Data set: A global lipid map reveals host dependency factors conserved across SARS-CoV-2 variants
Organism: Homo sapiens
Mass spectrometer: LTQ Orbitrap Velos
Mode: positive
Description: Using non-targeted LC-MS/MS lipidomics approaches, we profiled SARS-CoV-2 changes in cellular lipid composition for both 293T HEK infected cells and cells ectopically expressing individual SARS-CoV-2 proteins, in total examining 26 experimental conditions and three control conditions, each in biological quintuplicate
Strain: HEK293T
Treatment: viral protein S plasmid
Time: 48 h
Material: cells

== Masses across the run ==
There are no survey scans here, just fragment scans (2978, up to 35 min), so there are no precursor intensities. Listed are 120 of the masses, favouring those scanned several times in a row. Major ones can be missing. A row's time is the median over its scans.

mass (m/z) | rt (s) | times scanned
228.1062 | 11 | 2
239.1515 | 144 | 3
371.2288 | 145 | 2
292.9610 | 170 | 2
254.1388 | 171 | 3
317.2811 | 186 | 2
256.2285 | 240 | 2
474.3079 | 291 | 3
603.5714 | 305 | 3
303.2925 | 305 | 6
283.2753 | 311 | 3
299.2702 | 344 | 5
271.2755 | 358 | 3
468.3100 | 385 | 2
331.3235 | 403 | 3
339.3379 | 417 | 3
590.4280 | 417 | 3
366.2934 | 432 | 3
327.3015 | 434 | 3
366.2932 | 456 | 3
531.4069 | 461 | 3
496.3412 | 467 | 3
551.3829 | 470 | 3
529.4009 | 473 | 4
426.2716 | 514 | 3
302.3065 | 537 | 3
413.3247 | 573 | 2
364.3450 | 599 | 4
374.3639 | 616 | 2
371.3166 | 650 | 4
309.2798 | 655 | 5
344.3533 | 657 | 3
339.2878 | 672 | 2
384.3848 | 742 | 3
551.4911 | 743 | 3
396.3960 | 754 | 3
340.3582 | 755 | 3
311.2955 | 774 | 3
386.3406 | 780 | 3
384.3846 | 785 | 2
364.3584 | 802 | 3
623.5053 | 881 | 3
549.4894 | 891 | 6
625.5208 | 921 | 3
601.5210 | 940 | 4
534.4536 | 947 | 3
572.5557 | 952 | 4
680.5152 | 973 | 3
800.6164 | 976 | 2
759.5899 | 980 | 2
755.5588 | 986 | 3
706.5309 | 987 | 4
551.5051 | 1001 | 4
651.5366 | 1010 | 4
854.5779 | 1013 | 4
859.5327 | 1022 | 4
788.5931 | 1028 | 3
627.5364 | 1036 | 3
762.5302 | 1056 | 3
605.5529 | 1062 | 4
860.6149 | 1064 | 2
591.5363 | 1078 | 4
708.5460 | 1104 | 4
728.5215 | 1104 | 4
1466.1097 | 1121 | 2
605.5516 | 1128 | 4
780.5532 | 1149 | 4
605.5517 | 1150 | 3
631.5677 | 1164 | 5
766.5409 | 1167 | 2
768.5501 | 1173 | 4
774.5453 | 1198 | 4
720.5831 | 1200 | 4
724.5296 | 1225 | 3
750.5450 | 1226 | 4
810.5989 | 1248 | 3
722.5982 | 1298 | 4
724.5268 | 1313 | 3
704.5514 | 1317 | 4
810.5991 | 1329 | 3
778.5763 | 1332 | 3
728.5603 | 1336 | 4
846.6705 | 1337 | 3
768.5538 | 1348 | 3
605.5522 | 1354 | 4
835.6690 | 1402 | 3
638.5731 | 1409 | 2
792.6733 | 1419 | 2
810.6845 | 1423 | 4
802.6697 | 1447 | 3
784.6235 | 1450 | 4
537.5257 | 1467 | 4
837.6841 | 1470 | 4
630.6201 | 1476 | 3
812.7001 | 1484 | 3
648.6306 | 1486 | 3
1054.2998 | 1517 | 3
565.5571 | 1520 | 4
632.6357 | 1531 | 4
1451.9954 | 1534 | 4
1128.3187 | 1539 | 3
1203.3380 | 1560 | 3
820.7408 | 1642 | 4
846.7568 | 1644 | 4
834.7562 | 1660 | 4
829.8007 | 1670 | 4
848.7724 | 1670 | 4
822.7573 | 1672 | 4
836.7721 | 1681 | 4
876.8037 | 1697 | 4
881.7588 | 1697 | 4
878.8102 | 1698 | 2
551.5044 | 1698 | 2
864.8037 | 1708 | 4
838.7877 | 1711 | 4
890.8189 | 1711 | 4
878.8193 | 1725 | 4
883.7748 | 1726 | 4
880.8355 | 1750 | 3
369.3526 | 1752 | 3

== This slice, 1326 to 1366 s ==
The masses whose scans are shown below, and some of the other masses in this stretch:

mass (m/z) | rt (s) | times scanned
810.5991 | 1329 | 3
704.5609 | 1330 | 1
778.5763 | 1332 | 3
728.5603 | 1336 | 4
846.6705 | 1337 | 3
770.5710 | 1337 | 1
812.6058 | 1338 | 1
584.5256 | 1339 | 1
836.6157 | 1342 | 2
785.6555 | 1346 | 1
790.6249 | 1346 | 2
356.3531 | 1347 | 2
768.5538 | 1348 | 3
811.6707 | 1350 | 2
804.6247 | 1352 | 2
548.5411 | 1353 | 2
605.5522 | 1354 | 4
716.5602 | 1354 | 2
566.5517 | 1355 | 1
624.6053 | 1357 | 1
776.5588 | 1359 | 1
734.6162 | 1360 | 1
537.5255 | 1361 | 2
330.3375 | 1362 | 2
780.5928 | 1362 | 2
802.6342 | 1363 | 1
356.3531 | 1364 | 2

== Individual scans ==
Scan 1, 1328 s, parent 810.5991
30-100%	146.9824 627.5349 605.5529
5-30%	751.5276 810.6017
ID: Ion formula C44H86NNaO8P+; adduct and structure open. This scan alone may not settle the call. Confidence 0.90.
Peak formulas, by exact mass:
  m/z 146.9824 C2H5NaO4P+
  m/z 605.5529 C39H73O4+
  m/z 751.5276 C41H77NaO8P+ loss of C3H9N
  m/z 810.6017 C44H86NNaO8P+ (precursor)

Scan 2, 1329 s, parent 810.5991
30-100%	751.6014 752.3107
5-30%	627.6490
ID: Ion formula C44H86NNaO8P+; adduct and structure open. This scan alone may not settle the call. Confidence 0.90.
Peak formulas, by exact mass:
  m/z 751.6014 C43H85NaO6P+ loss of CHNO2

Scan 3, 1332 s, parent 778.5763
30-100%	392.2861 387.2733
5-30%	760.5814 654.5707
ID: Ion formula C45H81NO7P+; adduct and structure open. This scan alone may not settle the call. Confidence 0.94.

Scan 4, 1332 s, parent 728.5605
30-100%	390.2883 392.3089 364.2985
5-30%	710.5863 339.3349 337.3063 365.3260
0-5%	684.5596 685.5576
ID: Ion formula probably C41H79NO7P+. This scan alone may not settle the call.

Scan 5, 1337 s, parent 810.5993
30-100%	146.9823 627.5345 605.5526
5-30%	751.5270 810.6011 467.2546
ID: Ion formula probably C44H86NNaO8P+. This scan alone may not settle the call. Confidence 0.73.
Peak formulas, by exact mass:
  m/z 146.9823 C2H5NaO4P+
  m/z 467.2546 C23H41NaO6P+
  m/z 605.5526 C39H73O4+
  m/z 751.5270 C41H77NaO8P+ loss of C3H9N
  m/z 810.6011 C44H86NNaO8P+ (precursor)

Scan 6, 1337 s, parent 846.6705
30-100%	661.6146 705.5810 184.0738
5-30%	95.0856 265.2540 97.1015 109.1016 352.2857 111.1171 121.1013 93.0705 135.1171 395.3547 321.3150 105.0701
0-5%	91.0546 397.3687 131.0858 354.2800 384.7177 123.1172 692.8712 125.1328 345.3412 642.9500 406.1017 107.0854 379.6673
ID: Fragments with one fitting formula: 135.1171 C10H15+, 121.1013 C9H13+, 111.1171 C8H15+, 109.1016 C8H13+, 105.0701 C8H9+, 97.1015 C7H13+, 95.0856 C7H11+, 93.0705 C7H9+. Formula: undetermined. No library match.

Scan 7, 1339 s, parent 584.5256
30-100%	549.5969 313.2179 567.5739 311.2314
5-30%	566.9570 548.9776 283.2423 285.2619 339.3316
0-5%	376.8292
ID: Ion formula probably C35H70NO5+. This scan alone may not settle the call. Some main peaks are unassigned, so the spectrum may be mixed.

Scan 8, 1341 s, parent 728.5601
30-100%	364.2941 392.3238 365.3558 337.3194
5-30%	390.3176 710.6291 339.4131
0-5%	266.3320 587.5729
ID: Ion formula probably C41H79NO7P+. This scan alone may not settle the call.

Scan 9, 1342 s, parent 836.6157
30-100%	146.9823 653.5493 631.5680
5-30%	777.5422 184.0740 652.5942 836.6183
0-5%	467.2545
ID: Ion C46H88NNaO8P+, likely [M+Na]+ of C46H88NO8P; structure open. Confidence 0.82. Class: Glycerophospholipids. This scan alone may not settle the call.
Peak formulas, by exact mass:
  m/z 146.9823 C2H5NaO4P+
  m/z 467.2545 C23H41NaO6P+
  m/z 777.5422 C43H79NaO8P+ loss of C3H9N
  m/z 836.6183 C46H88NNaO8P+ (precursor)

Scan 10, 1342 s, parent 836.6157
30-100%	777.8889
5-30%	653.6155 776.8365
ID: Ion formula probably C46H88NNaO8P+. This scan alone may not settle the call. Some main peaks are unassigned, so the spectrum may be mixed.

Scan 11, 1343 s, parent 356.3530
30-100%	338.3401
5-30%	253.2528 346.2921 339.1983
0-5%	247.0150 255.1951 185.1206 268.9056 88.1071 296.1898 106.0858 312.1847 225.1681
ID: Ion formula probably C22H46NO2+.

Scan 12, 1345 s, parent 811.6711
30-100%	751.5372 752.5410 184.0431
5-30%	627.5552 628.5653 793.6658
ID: Ion formula probably C47H92N2O6P+. This scan alone may not settle the call. Some main peaks are unassigned, so the spectrum may be mixed.

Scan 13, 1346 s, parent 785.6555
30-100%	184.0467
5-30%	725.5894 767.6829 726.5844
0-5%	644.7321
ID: Ion formula probably C45H90N2O6P+.

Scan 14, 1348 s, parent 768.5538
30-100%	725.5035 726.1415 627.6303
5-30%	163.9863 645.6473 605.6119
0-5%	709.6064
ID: Ion formula C41H80NNaO8P+; adduct and structure open. This scan alone may not settle the call. Some main peaks are unassigned, so the spectrum may be mixed.

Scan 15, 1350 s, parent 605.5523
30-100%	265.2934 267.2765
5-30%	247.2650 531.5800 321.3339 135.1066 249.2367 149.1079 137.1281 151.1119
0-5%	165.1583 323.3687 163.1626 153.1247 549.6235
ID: Ion formula probably C39H73O4+. This scan alone may not settle the call. Some main peaks are unassigned, so the spectrum may be mixed.

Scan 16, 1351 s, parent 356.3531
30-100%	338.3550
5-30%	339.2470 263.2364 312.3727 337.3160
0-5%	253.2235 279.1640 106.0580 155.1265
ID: Ion formula C22H46NO2+; adduct and structure open. Some main peaks are unassigned, so the spectrum may be mixed.

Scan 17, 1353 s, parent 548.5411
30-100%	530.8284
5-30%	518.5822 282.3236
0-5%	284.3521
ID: Ion formula C36H70NO2+; adduct and structure open. This scan alone may not settle the call. Some main peaks are unassigned, so the spectrum may be mixed.

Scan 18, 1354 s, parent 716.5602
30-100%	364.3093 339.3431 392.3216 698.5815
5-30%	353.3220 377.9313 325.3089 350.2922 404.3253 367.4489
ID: Ion formula C40H79NO7P+; adduct and structure open. This scan alone may not settle the call.

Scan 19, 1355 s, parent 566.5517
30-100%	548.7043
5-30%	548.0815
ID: Ion formula probably C36H72NO3+. This scan alone may not settle the call. Some main peaks are unassigned, so the spectrum may be mixed.

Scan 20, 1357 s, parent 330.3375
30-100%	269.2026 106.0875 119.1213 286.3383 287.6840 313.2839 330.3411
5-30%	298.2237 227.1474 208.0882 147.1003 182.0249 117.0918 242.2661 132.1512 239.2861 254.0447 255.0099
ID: Ion formula probably C20H44NO2+. Some main peaks are unassigned, so the spectrum may be mixed.

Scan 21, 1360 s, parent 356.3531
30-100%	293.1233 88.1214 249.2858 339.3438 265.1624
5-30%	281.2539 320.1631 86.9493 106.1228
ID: Ion formula probably C22H46NO2+. Some main peaks are unassigned, so the spectrum may be mixed.

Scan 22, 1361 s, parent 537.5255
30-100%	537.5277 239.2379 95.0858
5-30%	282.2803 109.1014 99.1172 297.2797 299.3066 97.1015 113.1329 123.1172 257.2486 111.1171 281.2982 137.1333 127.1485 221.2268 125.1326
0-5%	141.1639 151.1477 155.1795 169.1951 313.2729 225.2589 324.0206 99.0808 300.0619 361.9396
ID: Fragments with one fitting formula: 169.1951 C12H25+, 155.1795 C11H23+, 141.1639 C10H21+, 137.1333 C10H17+, 127.1485 C9H19+, 125.1326 C9H17+, 123.1172 C9H15+, 113.1329 C8H17+, 111.1171 C8H15+, 109.1014 C8H13+, 99.1172 C7H15+, 99.0808 C6H11O+, 97.1015 C7H13+, 95.0858 C7H11+. Formula: undetermined. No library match.

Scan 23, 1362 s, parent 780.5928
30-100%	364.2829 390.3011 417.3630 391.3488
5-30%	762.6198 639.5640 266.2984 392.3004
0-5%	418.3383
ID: Ion formula probably C45H83NO7P+. This scan alone may not settle the call. Confidence 0.69.
Peak formulas, by exact mass:
  m/z 390.3011 C24H40NO3+
  m/z 417.3630 C27H47NO2+•

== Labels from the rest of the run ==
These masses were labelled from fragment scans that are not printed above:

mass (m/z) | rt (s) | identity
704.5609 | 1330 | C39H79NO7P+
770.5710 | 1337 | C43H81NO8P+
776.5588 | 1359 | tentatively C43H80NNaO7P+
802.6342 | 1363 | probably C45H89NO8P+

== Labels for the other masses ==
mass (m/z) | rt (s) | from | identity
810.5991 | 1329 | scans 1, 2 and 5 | probably C44H86NNaO8P+
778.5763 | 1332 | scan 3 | probably C45H81NO7P+
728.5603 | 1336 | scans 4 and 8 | tentatively C41H79NO7P+
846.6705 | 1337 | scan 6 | no label
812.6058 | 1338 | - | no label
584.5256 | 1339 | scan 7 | tentatively C35H70NO5+ (the spectrum may be mixed)
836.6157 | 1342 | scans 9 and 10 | probably C46H88NO8P [M+Na]+
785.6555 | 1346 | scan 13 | tentatively C45H90N2O6P+
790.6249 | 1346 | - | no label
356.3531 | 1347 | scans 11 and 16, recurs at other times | tentatively C22H46NO2+ (perhaps background, or a peak's tail)
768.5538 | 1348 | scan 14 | probably C41H80NNaO8P+ (the spectrum may be mixed)
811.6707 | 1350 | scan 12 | tentatively C47H92N2O6P+ (the spectrum may be mixed)
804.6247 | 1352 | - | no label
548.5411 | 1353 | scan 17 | probably C36H70NO2+ (the spectrum may be mixed)
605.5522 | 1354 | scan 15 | tentatively C39H73O4+ (the spectrum may be mixed)
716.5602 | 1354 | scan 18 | probably C40H79NO7P+
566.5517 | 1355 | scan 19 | tentatively C36H72NO3+ (the spectrum may be mixed)
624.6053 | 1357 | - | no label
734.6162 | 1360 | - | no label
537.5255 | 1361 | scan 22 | no label
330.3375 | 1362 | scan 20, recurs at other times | tentatively C20H44NO2+ (the spectrum may be mixed) (perhaps background, or a peak's tail)
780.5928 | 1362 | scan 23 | tentatively C45H83NO7P+
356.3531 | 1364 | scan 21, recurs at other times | tentatively C22H46NO2+ (the spectrum may be mixed) (perhaps background, or a peak's tail)